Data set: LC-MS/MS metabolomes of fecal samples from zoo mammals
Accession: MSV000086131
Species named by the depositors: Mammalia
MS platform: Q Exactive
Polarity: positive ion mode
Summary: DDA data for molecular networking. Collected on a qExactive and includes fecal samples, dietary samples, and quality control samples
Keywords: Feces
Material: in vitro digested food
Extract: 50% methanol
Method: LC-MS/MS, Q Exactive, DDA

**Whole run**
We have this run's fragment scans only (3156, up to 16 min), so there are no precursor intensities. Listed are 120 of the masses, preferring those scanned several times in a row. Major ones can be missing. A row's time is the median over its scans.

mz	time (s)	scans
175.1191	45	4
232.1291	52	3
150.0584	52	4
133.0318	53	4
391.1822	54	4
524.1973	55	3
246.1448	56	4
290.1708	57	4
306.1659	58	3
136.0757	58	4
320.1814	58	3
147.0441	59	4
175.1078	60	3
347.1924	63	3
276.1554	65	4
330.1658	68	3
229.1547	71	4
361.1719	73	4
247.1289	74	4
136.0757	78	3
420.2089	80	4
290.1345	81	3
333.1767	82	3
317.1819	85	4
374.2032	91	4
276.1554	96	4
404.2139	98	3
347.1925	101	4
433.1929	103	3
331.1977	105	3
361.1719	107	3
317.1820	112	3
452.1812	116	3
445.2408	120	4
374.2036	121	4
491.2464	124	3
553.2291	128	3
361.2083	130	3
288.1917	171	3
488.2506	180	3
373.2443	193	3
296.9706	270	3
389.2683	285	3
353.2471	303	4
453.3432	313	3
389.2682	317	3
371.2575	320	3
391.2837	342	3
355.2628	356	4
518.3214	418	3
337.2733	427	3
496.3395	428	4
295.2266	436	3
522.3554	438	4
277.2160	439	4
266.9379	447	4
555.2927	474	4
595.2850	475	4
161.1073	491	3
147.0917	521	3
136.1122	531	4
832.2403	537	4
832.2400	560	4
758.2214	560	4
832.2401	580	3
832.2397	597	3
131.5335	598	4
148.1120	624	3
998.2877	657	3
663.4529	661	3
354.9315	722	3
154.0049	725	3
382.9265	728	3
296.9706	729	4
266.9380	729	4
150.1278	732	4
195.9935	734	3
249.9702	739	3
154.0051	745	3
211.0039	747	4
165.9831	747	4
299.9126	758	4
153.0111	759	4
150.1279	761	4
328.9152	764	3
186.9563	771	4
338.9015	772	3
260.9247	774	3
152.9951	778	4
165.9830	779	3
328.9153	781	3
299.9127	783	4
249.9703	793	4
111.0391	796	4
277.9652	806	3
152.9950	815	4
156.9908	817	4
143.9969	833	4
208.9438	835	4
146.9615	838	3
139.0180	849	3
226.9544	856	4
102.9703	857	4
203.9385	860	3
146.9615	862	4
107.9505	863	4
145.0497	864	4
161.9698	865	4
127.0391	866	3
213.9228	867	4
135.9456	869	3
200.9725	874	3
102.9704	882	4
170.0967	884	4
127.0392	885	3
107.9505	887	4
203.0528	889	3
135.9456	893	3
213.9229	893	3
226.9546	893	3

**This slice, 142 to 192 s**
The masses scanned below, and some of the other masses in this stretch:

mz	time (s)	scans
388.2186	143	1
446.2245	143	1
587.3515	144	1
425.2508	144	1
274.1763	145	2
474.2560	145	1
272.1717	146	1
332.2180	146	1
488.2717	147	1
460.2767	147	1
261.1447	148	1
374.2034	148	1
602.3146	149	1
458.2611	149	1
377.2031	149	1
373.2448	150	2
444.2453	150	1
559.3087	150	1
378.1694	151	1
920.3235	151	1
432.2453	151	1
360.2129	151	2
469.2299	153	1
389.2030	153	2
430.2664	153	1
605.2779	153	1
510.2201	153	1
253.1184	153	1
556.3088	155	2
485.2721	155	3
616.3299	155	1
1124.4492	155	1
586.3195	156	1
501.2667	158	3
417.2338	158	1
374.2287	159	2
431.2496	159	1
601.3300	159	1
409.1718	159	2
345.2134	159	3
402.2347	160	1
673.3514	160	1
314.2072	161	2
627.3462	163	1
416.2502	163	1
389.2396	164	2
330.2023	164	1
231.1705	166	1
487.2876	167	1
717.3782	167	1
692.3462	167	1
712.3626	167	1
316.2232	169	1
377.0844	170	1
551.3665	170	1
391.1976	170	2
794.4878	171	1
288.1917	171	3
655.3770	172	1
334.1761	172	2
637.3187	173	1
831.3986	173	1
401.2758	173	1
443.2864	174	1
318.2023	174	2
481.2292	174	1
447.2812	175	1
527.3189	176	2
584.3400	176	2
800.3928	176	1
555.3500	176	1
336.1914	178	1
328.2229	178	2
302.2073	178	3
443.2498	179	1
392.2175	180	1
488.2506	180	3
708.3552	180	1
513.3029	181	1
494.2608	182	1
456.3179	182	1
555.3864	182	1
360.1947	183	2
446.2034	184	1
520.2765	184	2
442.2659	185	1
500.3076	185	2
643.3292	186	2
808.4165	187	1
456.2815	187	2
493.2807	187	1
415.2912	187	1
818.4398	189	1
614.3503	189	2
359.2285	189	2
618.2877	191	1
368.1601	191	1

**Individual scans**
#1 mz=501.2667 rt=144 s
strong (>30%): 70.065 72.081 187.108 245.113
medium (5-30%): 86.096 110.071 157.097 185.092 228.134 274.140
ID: Tentative composition C21H37N6O8+. Likely class: Polypeptides.
Fragment ions:
  274.140 C11H20N3O5+
  245.113 C10H17N2O5+
  228.134 C10H18N3O3+
  187.108 C8H15N2O3+
  185.092 C8H13N2O3+
  157.097 C7H13N2O2+
  110.071 C5H8N3+
  86.096 C5H12N+
  72.081 C4H10N+
  70.065 C4H8N+

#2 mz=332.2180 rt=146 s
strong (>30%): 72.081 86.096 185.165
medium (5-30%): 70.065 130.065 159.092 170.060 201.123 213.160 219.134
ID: C15H30N3O5+; most likely C15H29N3O5 as [M+H]+. No structure assigned.
Fragment ions:
  219.134 C9H19N2O4+
  213.160 C11H21N2O2+
  201.123 C9H17N2O3+
  185.165 C10H21N2O+
  170.060 C11H8NO+
  159.092 C10H11N2+
  130.065 C9H8N+
  86.096 C5H12N+
  72.081 C4H10N+
  70.065 C4H8N+

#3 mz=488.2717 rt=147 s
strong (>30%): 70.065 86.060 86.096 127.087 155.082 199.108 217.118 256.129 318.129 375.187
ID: C21H38N5O8+; most likely C21H37N5O8 as [M+H]+. No structure assigned.
Fragment ions:
  375.187 C15H27N4O7+
  318.129 C12H20N3O7+
  256.129 C11H18N3O4+
  217.118 C9H17N2O4+
  199.108 C9H15N2O3+
  155.082 C7H11N2O2+
  127.087 C6H11N2O+
  86.096 C5H12N+
  86.060 C4H8NO+
  70.065 C4H8N+

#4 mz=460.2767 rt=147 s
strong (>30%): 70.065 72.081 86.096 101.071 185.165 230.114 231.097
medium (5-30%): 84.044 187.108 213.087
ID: C20H38N5O7+; most likely C20H37N5O7 as [M+H]+. No structure assigned.
Fragment ions:
  231.097 C9H15N2O5+
  230.114 C9H16N3O4+
  213.087 C9H13N2O4+
  187.108 C8H15N2O3+
  185.165 C10H21N2O+
  101.071 C4H9N2O+
  86.096 C5H12N+
  84.044 C4H6NO+
  72.081 C4H10N+
  70.065 C4H8N+

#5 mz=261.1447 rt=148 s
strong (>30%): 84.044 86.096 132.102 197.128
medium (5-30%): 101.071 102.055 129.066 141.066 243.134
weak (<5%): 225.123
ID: C11H21N2O5+; most likely C11H20N2O5 as [M+H]+. No structure assigned. Likely class: Carboxylic acids and derivatives.
Chance of each structure for C11H20N2O5 [M+H]+:
  glutamylisoleucine, CCC(C)C(NC(=O)C(N)CCC(=O)O)C(=O)O, p=0.43
  Glu-Leu, CC(C)CC(NC(=O)C(N)CCC(=O)O)C(=O)O, p=0.03
  gamma-Glu-Ile, CCC(C)C(NC(=O)CCC(N)C(=O)O)C(=O)O, p=0.03
  not listed, p=0.51
Fragment ions:
  243.134 C11H19N2O4+ (H2O lost)
  225.123 C11H17N2O3+ (2 H2O lost)
  197.128 C10H17N2O2+ (CH2O2 + H2O lost)
  141.066 C6H9N2O2+
  132.102 C6H14NO2+
  129.066 C5H9N2O2+
  102.055 C4H8NO2+
  101.071 C4H9N2O+
  86.096 C5H12N+
  84.044 C4H6NO+

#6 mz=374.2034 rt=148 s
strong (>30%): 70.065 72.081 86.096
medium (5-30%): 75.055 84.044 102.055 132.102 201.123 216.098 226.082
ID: C15H28N5O6+; most likely C15H27N5O6 as [M+H]+. No structure assigned. A better scan would help confirm this.
Fragment ions:
  226.082 C9H12N3O4+
  216.098 C8H14N3O4+
  201.123 C9H17N2O3+
  132.102 C6H14NO2+
  102.055 C4H8NO2+
  86.096 C5H12N+
  84.044 C4H6NO+
  75.055 C2H7N2O+
  72.081 C4H10N+
  70.065 C4H8N+

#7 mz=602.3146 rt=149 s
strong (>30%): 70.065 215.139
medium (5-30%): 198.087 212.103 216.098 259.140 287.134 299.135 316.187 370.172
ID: C25H44N7O10+; most likely C25H43N7O10 as [M+H]+. No structure assigned.
Fragment ions:
  299.135 C12H19N4O5+
  259.140 C10H19N4O4+
  216.098 C8H14N3O4+
  215.139 C10H19N2O3+
  212.103 C9H14N3O3+
  198.087 C8H12N3O3+
  70.065 C4H8N+

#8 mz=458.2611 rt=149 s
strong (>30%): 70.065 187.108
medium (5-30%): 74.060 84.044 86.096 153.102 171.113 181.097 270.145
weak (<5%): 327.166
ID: C20H36N5O7+; most likely C20H35N5O7 as [M+H]+. No structure assigned. Likely class: Polypeptides.
Fragment ions:
  327.166 C14H23N4O5+
  270.145 C12H20N3O4+
  187.108 C8H15N2O3+
  181.097 C9H13N2O2+
  171.113 C8H15N2O2+
  153.102 C8H13N2O+
  86.096 C5H12N+
  84.044 C4H6NO+
  74.060 C3H8NO+
  70.065 C4H8N+

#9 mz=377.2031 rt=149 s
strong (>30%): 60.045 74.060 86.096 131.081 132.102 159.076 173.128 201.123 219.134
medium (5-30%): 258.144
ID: C15H29N4O7+; most likely C15H28N4O7 as [M+H]+. No structure assigned.
Fragment ions:
  258.144 C11H20N3O4+
  219.134 C9H19N2O4+
  201.123 C9H17N2O3+
  173.128 C8H17N2O2+
  159.076 C6H11N2O3+
  132.102 C6H14NO2+
  131.081 C5H11N2O2+
  86.096 C5H12N+
  74.060 C3H8NO+
  60.045 C2H6NO+

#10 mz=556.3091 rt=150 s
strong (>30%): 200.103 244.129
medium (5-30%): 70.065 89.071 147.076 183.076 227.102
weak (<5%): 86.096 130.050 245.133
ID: Tentative composition C24H42N7O8+.
Fragment ions:
  244.129 C10H18N3O4+
  227.102 C10H15N2O4+
  200.103 C8H14N3O3+
  183.076 C8H11N2O3+
  147.076 C5H11N2O3+
  89.071 C3H9N2O+
  70.065 C4H8N+

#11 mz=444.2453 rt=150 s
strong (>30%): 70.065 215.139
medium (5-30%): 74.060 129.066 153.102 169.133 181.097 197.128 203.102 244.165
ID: C19H34N5O7+; most likely C19H33N5O7 as [M+H]+. No structure assigned.
Chance of each structure for C19H33N5O7 [M+H]+:
  CC(NC(=O)CN)C(=O)NC(C(=O)N1CCCC1C(=O)NC(C(=O)O)C(C)C)C(C)O (in silico), p=0.13
  CC(C)C(NC(=O)C1CCCN1C(=O)C(NC(=O)C(N)CCC(N)=O)C(C)O)C(=O)O (in silico), p=0.03
  not listed, p=0.84
Fragment ions:
  244.165 C11H22N3O3+
  215.139 C10H19N2O3+
  203.102 C8H15N2O4+
  197.128 C10H17N2O2+
  181.097 C9H13N2O2+
  169.133 C9H17N2O+
  153.102 C8H13N2O+
  129.066 C5H9N2O2+
  74.060 C3H8NO+
  70.065 C4H8N+

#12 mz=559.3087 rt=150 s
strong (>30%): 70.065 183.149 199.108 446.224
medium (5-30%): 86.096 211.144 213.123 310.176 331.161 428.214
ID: C24H43N6O9+; most likely C24H42N6O9 as [M+H]+. No structure assigned. Likely class: Polypeptides.
Fragment ions:
  446.224 C18H32N5O8+
  428.214 C18H30N5O7+
  331.161 C13H23N4O6+
  310.176 C15H24N3O4+
  213.123 C10H17N2O3+
  211.144 C11H19N2O2+
  199.108 C9H15N2O3+
  183.149 C10H19N2O+
  86.096 C5H12N+
  70.065 C4H8N+

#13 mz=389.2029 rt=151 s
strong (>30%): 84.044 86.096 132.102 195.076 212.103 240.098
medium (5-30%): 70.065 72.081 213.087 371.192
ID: C16H29N4O7+; most likely C16H28N4O7 as [M+H]+. No structure assigned. A better scan would help confirm this.
Fragment ions:
  371.192 C16H27N4O6+ (H2O lost)
  240.098 C10H14N3O4+
  213.087 C9H13N2O4+
  212.103 C9H14N3O3+
  195.076 C9H11N2O3+
  132.102 C6H14NO2+
  86.096 C5H12N+
  84.044 C4H6NO+
  72.081 C4H10N+
  70.065 C4H8N+

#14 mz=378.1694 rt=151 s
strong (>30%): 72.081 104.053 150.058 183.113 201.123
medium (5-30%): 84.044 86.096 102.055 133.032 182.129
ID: Tentatively Glu-Val-Met, CSCCC(NC(=O)C(NC(=O)C(N)CCC(=O)O)C(C)C)C(=O)O or a related isomer (C15H27N3O6S, [M+H]+).
Fragment ions:
  201.123 C9H17N2O3+
  183.113 C9H15N2O2+
  182.129 C9H16N3O+
  150.058 C5H12NO2S+
  133.032 C5H9O2S+
  104.053 C4H10NS+
  102.055 C4H8NO2+
  86.096 C5H12N+
  84.044 C4H6NO+
  72.081 C4H10N+

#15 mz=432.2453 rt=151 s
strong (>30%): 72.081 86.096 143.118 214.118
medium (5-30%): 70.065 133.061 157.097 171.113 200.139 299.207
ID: C18H34N5O7+; most likely C18H33N5O7 as [M+H]+. No structure assigned.
Fragment ions:
  299.207 C14H27N4O3+
  214.118 C9H16N3O3+
  200.139 C9H18N3O2+
  171.113 C8H15N2O2+
  157.097 C7H13N2O2+
  143.118 C7H15N2O+
  133.061 C4H9N2O3+
  86.096 C5H12N+
  72.081 C4H10N+
  70.065 C4H8N+

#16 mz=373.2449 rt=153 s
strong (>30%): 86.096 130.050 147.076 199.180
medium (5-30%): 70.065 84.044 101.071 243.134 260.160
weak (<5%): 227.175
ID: Tentatively Ile-Ile-Gln, CCC(C)C(N)C(=O)NC(C(=O)NC(CCC(N)=O)C(=O)O)C(C)CC or a related isomer (C17H32N4O5, [M+H]+).
Chance of each structure for C17H32N4O5 [M+H]+:
  Ile-Ile-Gln, CCC(C)C(N)C(=O)NC(C(=O)NC(CCC(N)=O)C(=O)O)C(C)CC, p=0.12
  Ile-Leu-Gln, CCC(C)C(N)C(=O)NC(CC(C)C)C(=O)NC(CCC(N)=O)C(=O)O, p=0.04
  Leu-Leu-Gln, CC(C)CC(N)C(=O)NC(CC(C)C)C(=O)NC(CCC(N)=O)C(=O)O, p=0.03
  not listed, p=0.81
Fragment ions:
  260.160 C11H22N3O4+
  243.134 C11H19N2O4+
  227.175 C12H23N2O2+
  199.180 C11H23N2O+
  147.076 C5H11N2O3+
  130.050 C5H8NO3+
  101.071 C4H9N2O+
  86.096 C5H12N+
  84.044 C4H6NO+
  70.065 C4H8N+

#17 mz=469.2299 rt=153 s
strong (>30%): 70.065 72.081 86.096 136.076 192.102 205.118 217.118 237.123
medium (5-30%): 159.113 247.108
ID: Small ions: 159.113 C7H15N2O2+, 136.076 C8H10NO+, 86.096 C5H12N+, 72.081 C4H10N+, 70.065 C4H8N+. Formula: undetermined. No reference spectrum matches.

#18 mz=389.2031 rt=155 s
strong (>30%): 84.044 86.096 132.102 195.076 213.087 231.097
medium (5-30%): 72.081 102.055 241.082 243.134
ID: C16H29N4O7+; most likely C16H28N4O7 as [M+H]+. No structure assigned.
Fragment ions:
  243.134 C11H19N2O4+
  241.082 C10H13N2O5+
  231.097 C9H15N2O5+
  213.087 C9H13N2O4+
  195.076 C9H11N2O3+
  132.102 C6H14NO2+
  102.055 C4H8NO2+
  86.096 C5H12N+
  84.044 C4H6NO+
  72.081 C4H10N+

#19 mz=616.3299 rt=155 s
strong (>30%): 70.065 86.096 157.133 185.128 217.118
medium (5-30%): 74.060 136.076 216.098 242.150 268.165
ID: Tentative composition C26H46N7O10+. Another ion of the same compound would help confirm this.
Fragment ions:
  268.165 C13H22N3O3+
  242.150 C11H20N3O3+
  217.118 C9H17N2O4+
  216.098 C8H14N3O4+
  185.128 C9H17N2O2+
  157.133 C8H17N2O+
  136.076 C8H10NO+
  86.096 C5H12N+
  74.060 C3H8NO+
  70.065 C4H8N+

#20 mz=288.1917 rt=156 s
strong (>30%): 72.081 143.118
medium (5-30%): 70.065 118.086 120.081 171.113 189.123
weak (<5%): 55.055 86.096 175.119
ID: Tentatively Val-Ala-Val, CC(NC(=O)C(N)C(C)C)C(=O)NC(C(=O)O)C(C)C or a related isomer (C13H25N3O4, [M+H]+).
Fragment ions:
  189.123 C8H17N2O3+ (C5H9NO lost)
  171.113 C8H15N2O2+
  143.118 C7H15N2O+
  120.081 C8H10N+
  118.086 C5H12NO2+
  72.081 C4H10N+
  70.065 C4H8N+
  55.055 C4H7+

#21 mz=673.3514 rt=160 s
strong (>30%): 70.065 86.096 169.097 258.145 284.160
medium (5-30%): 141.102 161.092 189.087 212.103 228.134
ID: Small ions: 169.097 C8H13N2O2+, 161.092 C6H13N2O3+, 141.102 C7H13N2O+, 86.096 C5H12N+, 70.065 C4H8N+. Formula: undetermined. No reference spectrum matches.

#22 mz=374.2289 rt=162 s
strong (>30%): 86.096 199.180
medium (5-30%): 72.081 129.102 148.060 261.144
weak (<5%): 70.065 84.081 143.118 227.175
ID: Tentatively Ile-Ile-Glu, CCC(C)C(N)C(=O)NC(C(=O)NC(CCC(=O)O)C(=O)O)C(C)CC or a related isomer (C17H31N3O6, [M+H]+).
Chance of each structure for C17H31N3O6 [M+H]+:
  Ile-Ile-Glu, CCC(C)C(N)C(=O)NC(C(=O)NC(CCC(=O)O)C(=O)O)C(C)CC, p=0.17
  Leu-Leu-Glu, CC(C)CC(N)C(=O)NC(CC(C)C)C(=O)NC(CCC(=O)O)C(=O)O, p=0.10
  Ile-Leu-Glu, CCC(C)C(N)C(=O)NC(CC(C)C)C(=O)NC(CCC(=O)O)C(=O)O, p=0.07
  Leu-Ile-Glu, CCC(C)C(NC(=O)C(N)CC(C)C)C(=O)NC(CCC(=O)O)C(=O)O, p=0.05
  not listed, p=0.61
Fragment ions:
  261.144 C11H21N2O5+
  199.180 C11H23N2O+
  148.060 C5H10NO4+
  129.102 C6H13N2O+
  86.096 C5H12N+
  72.081 C4H10N+
  70.065 C4H8N+

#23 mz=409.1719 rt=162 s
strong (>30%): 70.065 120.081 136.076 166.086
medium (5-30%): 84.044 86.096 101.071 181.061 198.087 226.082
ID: Tentatively Gln-Asp-Phe, NC(=O)CCC(N)C(=O)NC(CC(=O)O)C(=O)NC(Cc1ccccc1)C(=O)O or a related isomer (C18H24N4O7, [M+H]+). Likely class: Polypeptides.
Fragment ions:
  226.082 C9H12N3O4+
  198.087 C8H12N3O3+
  181.061 C8H9N2O3+
  166.086 C9H12NO2+
  136.076 C8H10NO+
  120.081 C8H10N+
  101.071 C4H9N2O+
  86.096 C5H12N+
  84.044 C4H6NO+
  70.065 C4H8N+

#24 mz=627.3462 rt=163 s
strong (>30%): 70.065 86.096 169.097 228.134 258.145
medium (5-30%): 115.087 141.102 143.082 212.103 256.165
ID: Small ions: 169.097 C8H13N2O2+, 143.082 C6H11N2O2+, 141.102 C7H13N2O+, 115.087 C5H11N2O+, 86.096 C5H12N+, 70.065 C4H8N+. Formula: undetermined. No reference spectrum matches.

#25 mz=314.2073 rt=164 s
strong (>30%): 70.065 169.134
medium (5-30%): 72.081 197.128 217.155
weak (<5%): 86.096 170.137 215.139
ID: [M+H]+ of C15H27N3O4; probably Pro-Val-Val, CC(C)C(NC(=O)C(NC(=O)C1CCCN1)C(C)C)C(=O)O or a near isomer.
Fragment ions:
  217.155 C10H21N2O3+ (C5H7NO lost)
  197.128 C10H17N2O2+
  169.134 C9H17N2O+
  72.081 C4H10N+
  70.065 C4H8N+

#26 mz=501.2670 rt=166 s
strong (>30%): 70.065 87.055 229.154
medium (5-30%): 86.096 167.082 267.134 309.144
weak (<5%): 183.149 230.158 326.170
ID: Tentative composition C21H37N6O8+.
Fragment ions:
  326.170 C15H24N3O5+
  309.144 C15H21N2O5+
  267.134 C13H19N2O4+
  229.154 C11H21N2O3+
  167.082 C8H11N2O2+
  87.055 C3H7N2O+
  86.096 C5H12N+
  70.065 C4H8N+

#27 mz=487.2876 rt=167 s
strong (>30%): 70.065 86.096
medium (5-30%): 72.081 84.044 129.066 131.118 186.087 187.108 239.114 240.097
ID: C21H39N6O7+; most likely C21H38N6O7 as [M+H]+. No structure assigned.
Fragment ions:
  240.097 C10H14N3O4+
  239.114 C10H15N4O3+
  187.108 C8H15N2O3+
  186.087 C7H12N3O3+
  131.118 C6H15N2O+
  129.066 C5H9N2O2+
  86.096 C5H12N+
  84.044 C4H6NO+
  72.081 C4H10N+
  70.065 C4H8N+

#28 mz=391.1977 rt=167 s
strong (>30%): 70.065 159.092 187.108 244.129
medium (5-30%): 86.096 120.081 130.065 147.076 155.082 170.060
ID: Tentatively CC(C)C(NC(=O)C(N)Cc1c[nH]c2ccccc12)C(=O)NC(CO)C(=O)O or a related isomer (C19H26N4O5, [M+H]+).
Chance of each structure for C19H26N4O5 [M+H]+:
  CC(C)C(NC(=O)C(N)Cc1c[nH]c2ccccc12)C(=O)NC(CO)C(=O)O, p=0.21
  not listed, p=0.79
Fragment ions:
  244.129 C10H18N3O4+
  187.108 C8H15N2O3+
  170.060 C11H8NO+
  159.092 C10H11N2+
  155.082 C7H11N2O2+
  147.076 C5H11N2O3+
  130.065 C9H8N+
  120.081 C8H10N+
  86.096 C5H12N+
  70.065 C4H8N+

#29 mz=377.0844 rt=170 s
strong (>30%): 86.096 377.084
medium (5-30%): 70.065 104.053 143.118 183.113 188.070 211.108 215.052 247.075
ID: Small ions: 143.118 C7H15N2O+, 86.096 C5H12N+, 70.065 C4H8N+. Ranked ion formulas (unconfirmed): C14H21N2O6S2+ 0.11. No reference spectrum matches.

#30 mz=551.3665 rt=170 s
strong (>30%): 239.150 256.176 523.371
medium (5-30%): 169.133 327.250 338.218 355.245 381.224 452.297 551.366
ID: Mass differences fit CO to 523.371. Small ions: 169.133 C9H17N2O+. Formula: undetermined. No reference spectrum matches.

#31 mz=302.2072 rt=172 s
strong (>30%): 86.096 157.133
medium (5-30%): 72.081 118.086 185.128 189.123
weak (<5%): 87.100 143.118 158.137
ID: Tentatively Ala-Ile-Val, CCC(C)C(NC(=O)C(C)N)C(=O)NC(C(=O)O)C(C)C or a related isomer (C14H27N3O4, [M+H]+).
Fragment ions:
  189.123 C8H17N2O3+
  185.128 C9H17N2O2+
  157.133 C8H17N2O+
  118.086 C5H12NO2+
  86.096 C5H12N+
  72.081 C4H10N+

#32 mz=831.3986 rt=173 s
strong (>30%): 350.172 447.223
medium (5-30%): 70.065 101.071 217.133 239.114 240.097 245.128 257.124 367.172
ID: Small ions: 101.071 C4H9N2O+, 70.065 C4H8N+. Formula: undetermined. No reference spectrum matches.

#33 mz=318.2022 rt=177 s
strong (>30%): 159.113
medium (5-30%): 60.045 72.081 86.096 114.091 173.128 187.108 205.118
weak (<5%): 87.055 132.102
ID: C14H28N3O5+; most likely C14H27N3O5 as [M+H]+. No structure assigned.
Chance of each structure for C14H27N3O5 [M+H]+:
  Ser-Val-Ile, CCC(C)C(NC(=O)C(NC(=O)C(N)CO)C(C)C)C(=O)O, p=0.20
  Ser-Val-Leu, CC(C)CC(NC(=O)C(NC(=O)C(N)CO)C(C)C)C(=O)O, p=0.15
  Ser-Leu-Val, CC(C)CC(NC(=O)C(N)CO)C(=O)NC(C(=O)O)C(C)C, p=0.07
  not listed, p=0.58
Fragment ions:
  205.118 C8H17N2O4+
  187.108 C8H15N2O3+
  173.128 C8H17N2O2+
  159.113 C7H15N2O2+
  132.102 C6H14NO2+
  114.091 C6H12NO+
  87.055 C3H7N2O+
  86.096 C5H12N+
  72.081 C4H10N+
  60.045 C2H6NO+

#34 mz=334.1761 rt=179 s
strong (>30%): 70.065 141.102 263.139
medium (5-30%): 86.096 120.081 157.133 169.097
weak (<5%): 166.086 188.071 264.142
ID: [M+H]+ of C17H23N3O4; probably Ala-Pro-Phe, CC(N)C(=O)N1CCCC1C(=O)NC(Cc1ccccc1)C(=O)O or a near isomer.
Fragment ions:
  263.139 C14H19N2O3+ (C3H5NO lost)
  169.097 C8H13N2O2+
  166.086 C9H12NO2+
  157.133 C8H17N2O+
  141.102 C7H13N2O+
  120.081 C8H10N+
  86.096 C5H12N+
  70.065 C4H8N+

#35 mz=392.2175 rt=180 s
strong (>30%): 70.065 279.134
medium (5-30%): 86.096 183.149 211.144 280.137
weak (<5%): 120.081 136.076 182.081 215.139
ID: Tentatively Ile-Pro-Tyr, CCC(C)C(N)C(=O)N1CCCC1C(=O)NC(Cc1ccc(O)cc1)C(=O)O or a related isomer (C20H29N3O5, [M+H]+).
Chance of each structure for C20H29N3O5 [M+H]+:
  Ile-Pro-Tyr, CCC(C)C(N)C(=O)N1CCCC1C(=O)NC(Cc1ccc(O)cc1)C(=O)O, p=0.20
  Leu-Pro-Tyr, CC(C)CC(N)C(=O)N1CCCC1C(=O)NC(Cc1ccc(O)cc1)C(=O)O, p=0.15
  not listed, p=0.65
Fragment ions:
  279.134 C14H19N2O4+
  211.144 C11H19N2O2+
  183.149 C10H19N2O+
  86.096 C5H12N+
  70.065 C4H8N+

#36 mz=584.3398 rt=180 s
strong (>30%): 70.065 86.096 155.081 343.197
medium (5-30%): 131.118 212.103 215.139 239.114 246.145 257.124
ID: C26H46N7O8+; most likely C26H45N7O8 as [M+H]+. No structure assigned. A better scan would help confirm this.
Fragment ions:
  343.197 C15H27N4O5+
  257.124 C10H17N4O4+
  246.145 C10H20N3O4+
  239.114 C10H15N4O3+
  215.139 C10H19N2O3+
  212.103 C9H14N3O3+
  155.081 C7H11N2O2+
  131.118 C6H15N2O+
  86.096 C5H12N+
  70.065 C4H8N+

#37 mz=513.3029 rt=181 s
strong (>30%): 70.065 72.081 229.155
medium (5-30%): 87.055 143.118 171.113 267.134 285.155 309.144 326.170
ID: C23H41N6O7+; most likely C23H40N6O7 as [M+H]+. No structure assigned. Likely class: Polypeptides. A better scan would help confirm this.
Fragment ions:
  326.170 C15H24N3O5+
  309.144 C15H21N2O5+
  285.155 C12H21N4O4+
  267.134 C13H19N2O4+
  229.155 C11H21N2O3+
  171.113 C8H15N2O2+
  143.118 C7H15N2O+
  87.055 C3H7N2O+
  72.081 C4H10N+
  70.065 C4H8N+

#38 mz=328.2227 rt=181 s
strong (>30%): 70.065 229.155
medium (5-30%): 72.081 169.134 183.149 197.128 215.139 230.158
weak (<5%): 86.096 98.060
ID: Tentatively Diprotin B, CC(C)CC(NC(=O)C1CCCN1C(=O)C(N)C(C)C)C(=O)O or a related isomer (C16H29N3O4, [M+H]+).
Chance of each structure for C16H29N3O4 [M+H]+:
  Diprotin B, CC(C)CC(NC(=O)C1CCCN1C(=O)C(N)C(C)C)C(=O)O, p=0.30
  CCC(C)C(NC(=O)C1CCCN1C(=O)C(N)C(C)C)C(=O)O, p=0.11
  not listed, p=0.59
Fragment ions:
  229.155 C11H21N2O3+ (C5H9NO lost)
  215.139 C10H19N2O3+
  197.128 C10H17N2O2+
  183.149 C10H19N2O+
  169.134 C9H17N2O+
  86.096 C5H12N+
  72.081 C4H10N+
  70.065 C4H8N+

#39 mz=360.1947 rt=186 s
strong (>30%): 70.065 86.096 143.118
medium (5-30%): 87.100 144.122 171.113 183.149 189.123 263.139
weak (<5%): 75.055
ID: C16H30N3O4S+; most likely C16H29N3O4S as [M+H]+. No structure assigned. A better scan would help confirm this.
Fragment ions:
  263.139 C14H19N2O3+
  189.123 C8H17N2O3+
  183.149 C10H19N2O+
  171.113 C8H15N2O2+
  143.118 C7H15N2O+
  86.096 C5H12N+
  75.055 C2H7N2O+
  70.065 C4H8N+

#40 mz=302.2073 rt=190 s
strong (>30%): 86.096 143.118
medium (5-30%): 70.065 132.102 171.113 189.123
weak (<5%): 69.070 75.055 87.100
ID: C14H28N3O4+; most likely C14H27N3O4 as [M+H]+. No structure assigned.
Chance of each structure for C14H27N3O4 [M+H]+:
  Gly-Ile-Ile, CCC(C)C(NC(=O)C(NC(=O)CN)C(C)CC)C(=O)O, p=0.17
  Gly-Leu-Ile, CCC(C)C(NC(=O)C(CC(C)C)NC(=O)CN)C(=O)O, p=0.05
  Gly-Ile-Leu, CCC(C)C(NC(=O)CN)C(=O)NC(CC(C)C)C(=O)O, p=0.04
  not listed, p=0.74
Fragment ions:
  189.123 C8H17N2O3+
  171.113 C8H15N2O2+
  143.118 C7H15N2O+
  132.102 C6H14NO2+
  86.096 C5H12N+
  70.065 C4H8N+
  69.070 C5H9+

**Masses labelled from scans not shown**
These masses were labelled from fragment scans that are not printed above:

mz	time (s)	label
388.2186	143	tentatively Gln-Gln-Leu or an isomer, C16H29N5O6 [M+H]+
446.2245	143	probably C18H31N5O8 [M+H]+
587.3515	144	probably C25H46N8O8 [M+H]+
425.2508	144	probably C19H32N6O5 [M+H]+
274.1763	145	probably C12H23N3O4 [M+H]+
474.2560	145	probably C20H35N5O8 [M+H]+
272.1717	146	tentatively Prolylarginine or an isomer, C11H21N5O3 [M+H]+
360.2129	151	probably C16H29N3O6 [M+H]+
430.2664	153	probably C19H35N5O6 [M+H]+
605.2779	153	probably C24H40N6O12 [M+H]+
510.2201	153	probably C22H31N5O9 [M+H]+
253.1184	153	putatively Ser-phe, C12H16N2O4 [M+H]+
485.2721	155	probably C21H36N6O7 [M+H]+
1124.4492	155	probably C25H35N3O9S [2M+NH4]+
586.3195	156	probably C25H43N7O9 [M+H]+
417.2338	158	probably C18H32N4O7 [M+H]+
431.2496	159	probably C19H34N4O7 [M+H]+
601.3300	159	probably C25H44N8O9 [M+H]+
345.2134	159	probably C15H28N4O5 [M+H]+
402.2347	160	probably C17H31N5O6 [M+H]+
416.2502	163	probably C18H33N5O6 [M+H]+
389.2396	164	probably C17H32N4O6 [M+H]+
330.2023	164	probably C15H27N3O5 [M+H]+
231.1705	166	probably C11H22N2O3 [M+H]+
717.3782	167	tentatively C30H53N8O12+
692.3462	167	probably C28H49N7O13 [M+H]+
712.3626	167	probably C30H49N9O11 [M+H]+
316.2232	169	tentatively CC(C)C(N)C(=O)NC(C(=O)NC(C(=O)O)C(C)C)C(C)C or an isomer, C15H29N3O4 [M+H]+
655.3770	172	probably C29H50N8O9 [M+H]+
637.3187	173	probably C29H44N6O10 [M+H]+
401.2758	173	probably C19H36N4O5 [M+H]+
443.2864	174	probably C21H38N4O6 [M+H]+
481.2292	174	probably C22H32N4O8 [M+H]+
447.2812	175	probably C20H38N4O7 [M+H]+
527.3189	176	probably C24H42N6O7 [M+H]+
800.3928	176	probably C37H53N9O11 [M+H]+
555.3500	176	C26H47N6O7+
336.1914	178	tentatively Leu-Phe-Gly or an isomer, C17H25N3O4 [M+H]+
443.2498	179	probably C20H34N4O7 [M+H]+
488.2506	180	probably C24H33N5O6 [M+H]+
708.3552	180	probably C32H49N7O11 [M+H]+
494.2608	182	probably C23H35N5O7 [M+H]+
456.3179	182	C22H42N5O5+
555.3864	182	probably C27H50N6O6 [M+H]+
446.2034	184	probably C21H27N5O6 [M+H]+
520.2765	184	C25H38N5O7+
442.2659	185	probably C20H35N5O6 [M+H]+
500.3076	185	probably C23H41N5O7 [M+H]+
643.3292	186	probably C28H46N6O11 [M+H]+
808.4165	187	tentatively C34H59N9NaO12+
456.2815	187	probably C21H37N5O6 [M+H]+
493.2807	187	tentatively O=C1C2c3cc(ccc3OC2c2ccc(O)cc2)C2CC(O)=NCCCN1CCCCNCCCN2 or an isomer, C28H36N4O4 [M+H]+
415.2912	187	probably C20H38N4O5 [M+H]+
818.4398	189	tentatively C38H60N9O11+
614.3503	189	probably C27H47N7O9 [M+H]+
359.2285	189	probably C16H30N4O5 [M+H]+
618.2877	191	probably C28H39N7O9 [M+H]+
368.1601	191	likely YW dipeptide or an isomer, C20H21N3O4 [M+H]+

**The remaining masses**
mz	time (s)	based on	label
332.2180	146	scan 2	probably C15H29N3O5 [M+H]+
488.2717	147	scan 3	probably C21H37N5O8 [M+H]+
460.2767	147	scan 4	probably C20H37N5O7 [M+H]+
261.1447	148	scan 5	probably C11H20N2O5 [M+H]+
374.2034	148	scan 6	probably C15H27N5O6 [M+H]+
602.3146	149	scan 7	probably C25H43N7O10 [M+H]+
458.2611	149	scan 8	probably C20H35N5O7 [M+H]+
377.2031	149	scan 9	probably C15H28N4O7 [M+H]+
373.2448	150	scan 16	tentatively Ile-Ile-Gln or an isomer, C17H32N4O5 [M+H]+
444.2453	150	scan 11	probably C19H33N5O7 [M+H]+
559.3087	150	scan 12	probably C24H42N6O9 [M+H]+
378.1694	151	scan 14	tentatively Glu-Val-Met or an isomer, C15H27N3O6S [M+H]+
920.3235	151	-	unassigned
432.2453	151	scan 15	probably C18H33N5O7 [M+H]+
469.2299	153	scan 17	unassigned
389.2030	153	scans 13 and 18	probably C16H28N4O7 [M+H]+
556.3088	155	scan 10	tentatively C24H42N7O8+
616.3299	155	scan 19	tentatively C26H46N7O10+
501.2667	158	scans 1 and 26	tentatively C21H37N6O8+
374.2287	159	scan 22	tentatively Ile-Ile-Glu or an isomer, C17H31N3O6 [M+H]+
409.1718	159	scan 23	tentatively Gln-Asp-Phe or an isomer, C18H24N4O7 [M+H]+
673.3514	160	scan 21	unassigned
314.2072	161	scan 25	likely Pro-Val-Val or an isomer, C15H27N3O4 [M+H]+
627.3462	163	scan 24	unassigned
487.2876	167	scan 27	probably C21H38N6O7 [M+H]+
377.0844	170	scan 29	unassigned
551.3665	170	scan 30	unassigned
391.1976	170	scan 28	tentatively CC(C)C(NC(=O)C(N)Cc1c[nH]c2ccccc12)C(=O)NC(CO)C(=O)O or an isomer, C19H26N4O5 [M+H]+
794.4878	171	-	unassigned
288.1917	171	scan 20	tentatively Val-Ala-Val or an isomer, C13H25N3O4 [M+H]+
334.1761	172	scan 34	likely Ala-Pro-Phe or an isomer, C17H23N3O4 [M+H]+
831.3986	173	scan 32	unassigned
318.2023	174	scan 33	probably C14H27N3O5 [M+H]+
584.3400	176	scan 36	probably C26H45N7O8 [M+H]+
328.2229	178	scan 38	tentatively Diprotin B or an isomer, C16H29N3O4 [M+H]+
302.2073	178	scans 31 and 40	tentatively Ala-Ile-Val or an isomer, C14H27N3O4 [M+H]+
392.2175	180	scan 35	tentatively Ile-Pro-Tyr or an isomer, C20H29N3O5 [M+H]+
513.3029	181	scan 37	probably C23H40N6O7 [M+H]+
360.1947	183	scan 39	probably C16H29N3O4S [M+H]+